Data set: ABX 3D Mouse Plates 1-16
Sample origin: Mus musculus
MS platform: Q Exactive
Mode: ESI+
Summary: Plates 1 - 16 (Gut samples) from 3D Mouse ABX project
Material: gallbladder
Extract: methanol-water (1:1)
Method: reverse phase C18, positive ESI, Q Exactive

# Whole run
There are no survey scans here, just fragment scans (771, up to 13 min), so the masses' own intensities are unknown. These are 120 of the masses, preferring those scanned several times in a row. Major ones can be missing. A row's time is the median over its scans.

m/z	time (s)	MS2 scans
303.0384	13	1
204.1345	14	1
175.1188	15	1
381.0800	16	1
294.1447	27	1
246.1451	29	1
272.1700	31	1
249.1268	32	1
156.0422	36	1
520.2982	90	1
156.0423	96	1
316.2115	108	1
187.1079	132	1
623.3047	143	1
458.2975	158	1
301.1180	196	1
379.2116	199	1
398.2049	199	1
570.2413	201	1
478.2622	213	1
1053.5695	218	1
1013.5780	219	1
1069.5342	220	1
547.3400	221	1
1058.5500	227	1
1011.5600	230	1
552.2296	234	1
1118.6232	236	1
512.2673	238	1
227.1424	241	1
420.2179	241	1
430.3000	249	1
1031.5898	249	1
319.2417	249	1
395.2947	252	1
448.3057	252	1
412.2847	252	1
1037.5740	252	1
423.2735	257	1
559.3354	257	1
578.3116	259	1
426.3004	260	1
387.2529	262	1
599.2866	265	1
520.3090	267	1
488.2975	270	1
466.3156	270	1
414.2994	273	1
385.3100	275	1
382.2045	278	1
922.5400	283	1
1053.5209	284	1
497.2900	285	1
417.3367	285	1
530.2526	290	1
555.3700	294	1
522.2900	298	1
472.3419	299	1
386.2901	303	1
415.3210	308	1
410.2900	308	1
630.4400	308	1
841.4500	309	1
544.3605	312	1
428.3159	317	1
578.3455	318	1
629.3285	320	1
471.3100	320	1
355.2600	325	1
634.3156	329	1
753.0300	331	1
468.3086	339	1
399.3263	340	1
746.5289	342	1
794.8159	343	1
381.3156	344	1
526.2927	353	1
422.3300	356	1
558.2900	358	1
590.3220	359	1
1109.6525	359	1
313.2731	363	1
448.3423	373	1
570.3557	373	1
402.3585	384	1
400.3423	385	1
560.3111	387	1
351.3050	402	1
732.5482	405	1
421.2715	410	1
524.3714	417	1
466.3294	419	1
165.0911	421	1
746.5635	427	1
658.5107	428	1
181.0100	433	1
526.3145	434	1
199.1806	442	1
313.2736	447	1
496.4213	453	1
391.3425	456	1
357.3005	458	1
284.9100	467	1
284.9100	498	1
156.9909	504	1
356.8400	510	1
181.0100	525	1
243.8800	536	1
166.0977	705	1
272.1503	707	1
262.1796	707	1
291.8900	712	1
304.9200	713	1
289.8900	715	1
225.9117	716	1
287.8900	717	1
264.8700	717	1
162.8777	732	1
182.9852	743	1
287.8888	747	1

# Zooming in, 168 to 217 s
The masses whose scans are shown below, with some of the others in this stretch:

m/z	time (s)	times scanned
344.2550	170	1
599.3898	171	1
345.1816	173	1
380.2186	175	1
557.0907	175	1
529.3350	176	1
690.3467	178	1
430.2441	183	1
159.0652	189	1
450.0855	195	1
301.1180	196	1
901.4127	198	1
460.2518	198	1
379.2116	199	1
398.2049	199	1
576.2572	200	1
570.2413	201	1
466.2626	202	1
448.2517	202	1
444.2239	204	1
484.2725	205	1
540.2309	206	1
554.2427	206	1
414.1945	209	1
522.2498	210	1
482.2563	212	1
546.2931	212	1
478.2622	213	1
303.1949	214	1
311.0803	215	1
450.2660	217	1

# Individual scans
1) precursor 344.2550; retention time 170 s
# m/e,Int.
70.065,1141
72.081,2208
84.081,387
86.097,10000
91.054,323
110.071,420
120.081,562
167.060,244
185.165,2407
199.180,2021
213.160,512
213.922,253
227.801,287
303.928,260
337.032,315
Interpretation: Likely formula C17H33N3O4 ([M+H]+, ion C17H34N3O4+).
Peak assignments:
  213.160 C11H21N2O2+
  199.180 C11H23N2O+
  185.165 C10H21N2O+
  120.081 C8H10N+
  110.071 C5H8N3+
  86.097 C5H12N+
  72.081 C4H10N+
  70.065 C4H8N+
Chance of each structure for C17H33N3O4 [M+H]+:
  Val-Ile-Ile, CCC(C)C(NC(=O)C(NC(=O)C(N)C(C)C)C(C)CC)C(=O)O: 0.06
  Val-Ile-Leu, CCC(C)C(NC(=O)C(N)C(C)C)C(=O)NC(CC(C)C)C(=O)O: 0.04
  Val-Leu-Ile, CCC(C)C(NC(=O)C(CC(C)C)NC(=O)C(N)C(C)C)C(=O)O: 0.03
  other: 0.87

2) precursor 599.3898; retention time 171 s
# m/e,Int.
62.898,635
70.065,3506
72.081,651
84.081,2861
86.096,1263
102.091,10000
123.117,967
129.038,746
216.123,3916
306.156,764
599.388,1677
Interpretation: Candidate ion formulas, none certain: C31H55N2O9+ 0.79. Assuming C31H55N2O9+: assigned ions: 306.156 C13H24NO7+, 216.123 C10H18NO4+, 123.117 C9H15+, 102.091 C5H12NO+, 86.096 C5H12N+, 84.081 C5H10N+, 72.081 C4H10N+, 70.065 C4H8N+. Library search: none.

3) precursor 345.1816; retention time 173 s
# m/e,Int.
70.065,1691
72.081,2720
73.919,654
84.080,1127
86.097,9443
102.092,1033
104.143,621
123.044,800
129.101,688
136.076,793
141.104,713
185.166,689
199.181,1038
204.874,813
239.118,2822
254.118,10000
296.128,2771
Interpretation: Best ion formula, uncertain: C19H25N2O4+.
Peak assignments:
  296.128 C18H18NO3+
  254.118 C16H16NO2+
  239.118 C15H15N2O+
  136.076 C8H10NO+
  123.044 C7H7O2+
  102.092 C5H12NO+
  86.097 C5H12N+
  84.080 C5H10N+
  72.081 C4H10N+
  70.065 C4H8N+

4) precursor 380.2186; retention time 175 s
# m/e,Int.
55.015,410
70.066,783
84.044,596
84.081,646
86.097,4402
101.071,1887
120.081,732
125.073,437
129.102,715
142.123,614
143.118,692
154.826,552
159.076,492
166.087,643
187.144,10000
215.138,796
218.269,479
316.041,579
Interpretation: Likely formula C19H29N3O5 ([M+H]+, ion C19H30N3O5+).
Peak assignments:
  215.138 C10H19N2O3+
  187.144 C9H19N2O2+
  166.087 C9H12NO2+
  159.076 C6H11N2O3+
  143.118 C7H15N2O+
  142.123 C8H16NO+
  129.102 C6H13N2O+
  120.081 C8H10N+
  101.071 C4H9N2O+
  86.097 C5H12N+
  84.081 C5H10N+
  84.044 C4H6NO+
  70.066 C4H8N+
Chance of each structure for C19H29N3O5 [M+H]+:
  Thr-Ile-Phe, CCC(C)C(NC(=O)C(N)C(C)O)C(=O)NC(Cc1ccccc1)C(=O)O: 0.44
  Thr-Leu-Phe, CC(C)CC(NC(=O)C(N)C(C)O)C(=O)NC(Cc1ccccc1)C(=O)O: 0.07
  other: 0.49

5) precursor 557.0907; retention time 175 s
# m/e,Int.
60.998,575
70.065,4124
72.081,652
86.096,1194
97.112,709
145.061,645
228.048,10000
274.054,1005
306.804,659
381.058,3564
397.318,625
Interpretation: Losses from the precursor: C6H8O6 to 381.058. Fragments with one fitting formula: 145.061 C5H9N2O3+, 86.096 C5H12N+, 72.081 C4H10N+, 70.065 C4H8N+. Commonly read as 70.065 (proline immonium), though other structures fit. Candidate ion formulas, none certain: C22H25N2O11S2+ 0.12. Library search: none.

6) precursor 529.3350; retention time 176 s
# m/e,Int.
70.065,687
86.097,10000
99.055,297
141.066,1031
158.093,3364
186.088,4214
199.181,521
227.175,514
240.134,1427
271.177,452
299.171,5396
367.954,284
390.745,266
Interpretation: Likely formula C24H44N6O7 ([M+H]+, ion C24H45N6O7+). This scan alone may not settle the call.
Peak assignments:
  299.171 C13H23N4O4+
  271.177 C12H23N4O3+
  240.134 C11H18N3O3+
  227.175 C12H23N2O2+
  199.181 C11H23N2O+
  186.088 C7H12N3O3+
  158.093 C6H12N3O2+
  141.066 C6H9N2O2+
  86.097 C5H12N+
  70.065 C4H8N+

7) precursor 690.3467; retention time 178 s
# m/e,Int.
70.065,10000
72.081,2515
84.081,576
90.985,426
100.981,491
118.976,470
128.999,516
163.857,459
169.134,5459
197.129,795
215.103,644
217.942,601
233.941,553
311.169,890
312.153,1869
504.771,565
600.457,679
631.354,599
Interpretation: Likely formula C32H47N7O10 ([M+H]+, ion C32H48N7O10+).
Peak assignments:
  311.169 C9H23N6O6+
  215.103 C9H15N2O4+
  197.129 C10H17N2O2+
  169.134 C9H17N2O+
  84.081 C5H10N+
  72.081 C4H10N+
  70.065 C4H8N+
Chance of each structure for C32H47N7O10 [M+H]+:
  CC(C)C(N)C(=O)NC(CC(=O)O)C(=O)N1CCCC1C(=O)NC(C(=O)NC(CC(N)=O)C(=O)NC(Cc1ccccc1)C(=O)O)C(C)C (in silico): 0.21
  other: 0.79

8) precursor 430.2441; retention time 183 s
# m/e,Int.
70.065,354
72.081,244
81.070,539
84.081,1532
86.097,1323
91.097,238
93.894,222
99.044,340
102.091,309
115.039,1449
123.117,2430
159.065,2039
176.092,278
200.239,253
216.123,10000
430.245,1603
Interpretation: Likely COC(=O)CCC(=O)OCCN1C(C)(C)CC(OC(=O)CCC(=O)OC)CC1(C)C (C21H35NO8, [M+H]+). Class: Carboxylic acids and derivatives.
Peak assignments:
  430.245 precursor
  216.123 C10H18NO4+
  159.065 C7H11O4+ (piece *CCOC(=O)CCC(=O)OC)
  123.117 C9H15+
  115.039 C5H7O3+ (piece *C(=O)CCC(=O)OC)
  86.097 C5H12N+
  84.081 C5H10N+ tetrahydropyridinium (piperidine type)
  81.070 C6H9+
Chance of each structure for C21H35NO8 [M+H]+:
  COC(=O)CCC(=O)OCCN1C(C)(C)CC(OC(=O)CCC(=O)OC)CC1(C)C: 0.76
  other: 0.24

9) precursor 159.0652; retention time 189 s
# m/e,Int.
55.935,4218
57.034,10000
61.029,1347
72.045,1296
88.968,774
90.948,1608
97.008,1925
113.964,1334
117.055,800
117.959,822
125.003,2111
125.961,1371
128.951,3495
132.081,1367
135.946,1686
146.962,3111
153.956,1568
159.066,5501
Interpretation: Best ion formula, uncertain: C7H11O4+.

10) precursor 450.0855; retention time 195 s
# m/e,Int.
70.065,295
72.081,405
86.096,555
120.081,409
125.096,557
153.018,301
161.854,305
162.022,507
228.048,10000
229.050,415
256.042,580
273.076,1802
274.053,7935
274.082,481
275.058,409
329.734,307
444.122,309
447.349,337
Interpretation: Losses from the precursor: C6H8O6 to 274.053. Candidate ion formulas, none certain: C20H20NO9S+ 0.86. Assuming C20H20NO9S+: peaks explained: 274.053 C14H12NO3S+, 273.076 C15H13O5+, 256.042 C14H10NO2S+, 228.048 C13H10NOS+, 162.022 C5H8NO3S+, 125.096 C8H13O+. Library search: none.

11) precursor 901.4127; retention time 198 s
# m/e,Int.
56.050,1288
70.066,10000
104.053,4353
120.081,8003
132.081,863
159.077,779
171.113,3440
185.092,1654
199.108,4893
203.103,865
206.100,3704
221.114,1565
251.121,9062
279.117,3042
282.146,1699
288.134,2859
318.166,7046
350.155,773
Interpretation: Best ion formula, uncertain: C42H61N8O12S+.
Peak assignments:
  203.103 C8H15N2O4+
  171.113 C8H15N2O2+
  159.077 C6H11N2O3+
  132.081 C9H10N+
  120.081 C8H10N+
  104.053 C4H10NS+
  70.066 C4H8N+
  56.050 C3H6N+
Chance of each structure for C42H60N8O12S [M+H]+:
  CSCCC(N)C(=O)NC(Cc1ccccc1)C(=O)NC(C)C(=O)NC(CO)C(=O)NC(Cc1ccccc1)C(=O)N1CCCC1C(=O)NC(C(=O)NC(C(=O)O)C(C)O)C(C)O (in silico): 0.12
  other: 0.88

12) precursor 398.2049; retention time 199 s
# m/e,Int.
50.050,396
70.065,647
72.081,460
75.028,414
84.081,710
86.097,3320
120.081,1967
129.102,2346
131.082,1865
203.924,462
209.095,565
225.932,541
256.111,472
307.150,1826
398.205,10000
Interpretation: Fragments with one fitting formula: 131.082 C5H11N2O2+, 129.102 C6H13N2O+, 120.081 C8H10N+, 86.097 C5H12N+, 84.081 C5H10N+, 72.081 C4H10N+, 70.065 C4H8N+. Commonly read as 120.081 (phenylalanine immonium), 86.097 (leucine or isoleucine immonium), 84.081 (lysine or pipecolate immonium), though other structures fit. Candidate ion formulas, none certain: C20H29N3NaO4+ 0.10. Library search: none.

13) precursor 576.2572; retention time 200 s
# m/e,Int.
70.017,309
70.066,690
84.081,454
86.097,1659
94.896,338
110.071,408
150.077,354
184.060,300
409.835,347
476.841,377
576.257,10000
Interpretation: Fragments with one fitting formula: 110.071 C5H8N3+, 86.097 C5H12N+, 84.081 C5H10N+, 70.066 C4H8N+. Commonly read as 110.071 (histidine immonium), 86.097 (leucine or isoleucine immonium), 84.081 (lysine or pipecolate immonium), though other structures fit. No formula scored well. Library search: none.

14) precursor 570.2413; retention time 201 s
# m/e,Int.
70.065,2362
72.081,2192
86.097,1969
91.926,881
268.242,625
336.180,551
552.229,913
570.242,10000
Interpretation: Fragments with one fitting formula: 86.097 C5H12N+, 72.081 C4H10N+, 70.065 C4H8N+. Commonly read as 86.097 (leucine or isoleucine immonium), 70.065 (proline immonium), though other structures fit. No formula scored well. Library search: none.

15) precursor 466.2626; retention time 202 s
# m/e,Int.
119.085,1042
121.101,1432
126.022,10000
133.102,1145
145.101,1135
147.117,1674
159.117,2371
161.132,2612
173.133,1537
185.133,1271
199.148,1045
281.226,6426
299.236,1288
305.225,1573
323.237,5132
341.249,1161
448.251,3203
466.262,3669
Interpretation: Ion formula C25H40NO5S+; adduct and structure open.
Peak assignments:
  466.262 precursor
  448.251 C25H38NO4S+
  341.249 C23H33O2+
  323.237 C23H31O+
  299.236 C21H31O+
  281.226 C21H29+
  199.148 C15H19+
  185.133 C14H17+
  173.133 C13H17+
  161.132 C12H17+
  159.117 C12H15+
  147.117 C11H15+
  145.101 C11H13+
  133.102 C10H13+
  126.022 C2H8NO3S+
  121.101 C9H13+
  119.085 C9H11+

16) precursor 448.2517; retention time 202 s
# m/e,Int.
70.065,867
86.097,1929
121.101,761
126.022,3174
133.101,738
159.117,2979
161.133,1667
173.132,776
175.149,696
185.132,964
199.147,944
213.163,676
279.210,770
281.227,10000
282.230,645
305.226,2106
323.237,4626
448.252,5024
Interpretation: Likely formula C25H41NO6S ([M+H-2H2O]+, ion C25H38NO4S+).
Peak assignments:
  448.252 precursor
  323.237 C23H31O+
  305.226 C23H29+
  281.227 C21H29+
  279.210 C21H27+
  199.147 C15H19+
  185.132 C14H17+
  175.149 C13H19+
  173.132 C13H17+
  161.133 C12H17+
  159.117 C12H15+
  133.101 C10H13+
  126.022 C2H8NO3S+
  121.101 C9H13+
  86.097 C5H12N+
  70.065 C4H8N+

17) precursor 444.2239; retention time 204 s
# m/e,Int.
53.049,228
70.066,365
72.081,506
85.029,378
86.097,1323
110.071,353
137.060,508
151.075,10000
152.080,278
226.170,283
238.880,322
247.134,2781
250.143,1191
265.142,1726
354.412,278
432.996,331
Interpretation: Best ion formula, uncertain: C21H34NO9+.
Peak assignments:
  250.143 C14H20NO3+
  247.134 C15H19O3+
  151.075 C9H11O2+
  137.060 C8H9O2+
Chance of each structure for C21H30O9 [M+NH4]+:
  gamma-CEHC Glc, Cc1c(OC2OC(CO)C(O)C(O)C2O)cc2c(c1C)OC(C)(CCC(=O)O)CC2: 0.14
  other: 0.86

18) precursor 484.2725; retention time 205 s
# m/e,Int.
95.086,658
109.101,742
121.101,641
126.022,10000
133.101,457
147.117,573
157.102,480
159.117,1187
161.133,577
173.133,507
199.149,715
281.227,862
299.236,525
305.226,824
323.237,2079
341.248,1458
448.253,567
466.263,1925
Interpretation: Elutes with scan 16, and together they fit one molecule, C25H41NO6S, as [M+H-2H2O]+ there and [M+H]+ here. The ion is then C25H42NO6S+.
Peak assignments:
  466.263 C25H40NO5S+
  448.253 C25H38NO4S+
  341.248 C23H33O2+
  323.237 C23H31O+
  305.226 C23H29+
  199.149 C15H19+
  173.133 C13H17+
  161.133 C12H17+
  159.117 C12H15+
  147.117 C11H15+
  133.101 C10H13+
  126.022 C2H8NO3S+
  121.101 C9H13+
  109.101 C8H13+
  95.086 C7H11+

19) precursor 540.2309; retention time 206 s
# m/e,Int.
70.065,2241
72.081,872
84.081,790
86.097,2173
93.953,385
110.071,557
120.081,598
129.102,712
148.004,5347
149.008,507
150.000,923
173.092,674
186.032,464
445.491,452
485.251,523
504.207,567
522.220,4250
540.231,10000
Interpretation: Losses from the precursor: H2O to 522.220. Candidate ion formulas, none certain: C26H35N3NaO8+ 0.52. Top candidate: [M+Na]+ of C26H35N3O8. Assuming C26H35N3NaO8+: peaks explained: 522.220 C26H33N3NaO7+, 173.092 C7H13N2O3+, 129.102 C6H13N2O+, 120.081 C8H10N+, 110.071 C5H8N3+, 86.097 C5H12N+, 84.081 C5H10N+, 72.081 C4H10N+, 70.065 C4H8N+. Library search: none.

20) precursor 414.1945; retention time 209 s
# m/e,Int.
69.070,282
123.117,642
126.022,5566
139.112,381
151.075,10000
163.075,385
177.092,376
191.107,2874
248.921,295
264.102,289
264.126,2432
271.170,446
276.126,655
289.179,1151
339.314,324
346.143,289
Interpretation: Likely formula C20H31NO6S ([M+H]+, ion C20H32NO6S+).
Peak assignments:
  289.179 C18H25O3+
  276.126 C12H22NO4S+
  271.170 C18H23O2+
  264.126 C11H22NO4S+
  191.107 C12H15O2+
  151.075 C9H11O2+
  126.022 C2H8NO3S+
  123.117 C9H15+
Chance of each structure for C20H31NO6S [M+H]+:
  Cc1c(O)cc2c(c1C)OC(C)(CCCC(C)C(=O)NCCS(=O)(=O)O)CC2 (in silico): 0.21
  other: 0.79

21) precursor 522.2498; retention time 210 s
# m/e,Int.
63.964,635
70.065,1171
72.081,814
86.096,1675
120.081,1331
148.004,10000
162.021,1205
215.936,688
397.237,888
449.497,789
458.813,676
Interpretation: Best ion formula, uncertain: C25H41NNaO7S+. This ion alone may not settle the call.
Peak assignments:
  397.237 C23H34NaO4+
  162.021 C5H8NO3S+
  120.081 C8H10N+
  86.096 C5H12N+
  72.081 C4H10N+
  70.065 C4H8N+

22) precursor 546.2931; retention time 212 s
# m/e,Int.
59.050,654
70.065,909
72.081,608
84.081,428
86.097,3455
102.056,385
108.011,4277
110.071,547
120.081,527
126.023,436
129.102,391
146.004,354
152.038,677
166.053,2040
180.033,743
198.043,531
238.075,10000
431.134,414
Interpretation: Fragments with one fitting formula: 120.081 C8H10N+, 110.071 C5H8N3+, 86.097 C5H12N+, 72.081 C4H10N+, 70.065 C4H8N+, 59.050 C3H7O+. Commonly read as 86.097 (leucine or isoleucine immonium), though other structures fit. No formula scored well. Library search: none.

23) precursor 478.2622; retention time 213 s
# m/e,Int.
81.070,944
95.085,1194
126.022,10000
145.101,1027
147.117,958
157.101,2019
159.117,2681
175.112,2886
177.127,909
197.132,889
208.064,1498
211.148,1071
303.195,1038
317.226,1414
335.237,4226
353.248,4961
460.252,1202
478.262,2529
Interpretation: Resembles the [M+H-2H2O]+ spectrum of taurohyocholic acid (CC(CCC(=O)NCCS(=O)(=O)O)C1CCC2C3C(O)C(O)C4CC(O)CCC4(C)C3CCC12C, m/z 480.2778); the precursor differs by -H2. Ion formula C26H40NO5S+. Treat the relationship as a lead only.
Peak assignments:
  478.262 precursor
  460.252 C26H38NO4S+
  353.248 C24H33O2+
  335.237 C24H31O+
  317.226 C24H29+
  211.148 C16H19+
  208.064 C7H14NO4S+
  197.132 C15H17+
  177.127 C12H17O+
  175.112 C12H15O+
  159.117 C12H15+
  157.101 C12H13+
  147.117 C11H15+
  145.101 C11H13+
  126.022 C2H8NO3S+
  95.085 C7H11+
  81.070 C6H9+

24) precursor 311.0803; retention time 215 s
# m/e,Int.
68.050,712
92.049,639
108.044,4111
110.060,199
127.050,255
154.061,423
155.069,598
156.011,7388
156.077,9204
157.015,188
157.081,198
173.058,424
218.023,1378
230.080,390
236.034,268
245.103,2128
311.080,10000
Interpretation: C12H14N4O4S, seen as [M+H]+. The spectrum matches Sulfadimethoxine, c1cc(N)ccc1S(=O)(=O)Nc1cc(OC)nc(OC)n1 (MSI level 2). The isomer Sulfadoxine (COc1ncnc(NS(=O)(=O)c2ccc(N)cc2)c1OC) fits about as well.
Peak assignments:
  311.080 precursor
  245.103 C12H13N4O2+
  218.023 C6H8N3O4S+
  156.077 C6H10N3O2+
  156.011 C6H6NO2S+
  154.061 C6H8N3O2+
  127.050 C5H7N2O2+
  110.060 C6H8NO+
  108.044 C6H6NO+
  92.049 C6H6N+

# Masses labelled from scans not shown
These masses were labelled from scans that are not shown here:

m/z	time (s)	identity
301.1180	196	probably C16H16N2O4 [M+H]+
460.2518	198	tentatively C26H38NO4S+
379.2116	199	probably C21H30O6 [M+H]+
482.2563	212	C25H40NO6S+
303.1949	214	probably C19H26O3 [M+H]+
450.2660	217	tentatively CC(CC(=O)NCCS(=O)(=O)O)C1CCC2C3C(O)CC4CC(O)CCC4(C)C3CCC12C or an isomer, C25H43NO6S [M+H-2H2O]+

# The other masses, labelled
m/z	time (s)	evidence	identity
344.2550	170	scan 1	probably C17H33N3O4 [M+H]+
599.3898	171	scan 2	unknown
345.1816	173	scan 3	tentatively C19H25N2O4+
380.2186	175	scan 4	probably C19H29N3O5 [M+H]+
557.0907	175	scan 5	unknown
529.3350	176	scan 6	probably C24H44N6O7 [M+H]+
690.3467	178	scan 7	probably C32H47N7O10 [M+H]+
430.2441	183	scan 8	likely COC(=O)CCC(=O)OCCN1C(C)(C)CC(OC(=O)CCC(=O)OC)CC1(C)C, C21H35NO8 [M+H]+, usually a lab contaminant
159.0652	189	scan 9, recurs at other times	tentatively C7H11O4+ (perhaps background, or a peak's tail)
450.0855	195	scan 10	unknown
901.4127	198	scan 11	tentatively C42H61N8O12S+
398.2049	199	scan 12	unknown
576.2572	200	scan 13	unknown
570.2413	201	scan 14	unknown
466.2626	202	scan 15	C25H40NO5S+
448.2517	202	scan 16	probably C25H41NO6S [M+H-2H2O]+
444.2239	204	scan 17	tentatively C21H34NO9+
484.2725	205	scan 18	C25H42NO6S+
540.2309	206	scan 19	unknown
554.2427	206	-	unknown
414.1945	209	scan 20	probably C20H31NO6S [M+H]+
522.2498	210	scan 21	tentatively C25H41NNaO7S+
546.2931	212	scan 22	unknown
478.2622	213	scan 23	C26H40NO5S+
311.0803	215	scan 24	putatively Sulfadimethoxine or an isomer, C12H14N4O4S [M+H]+, often an added standard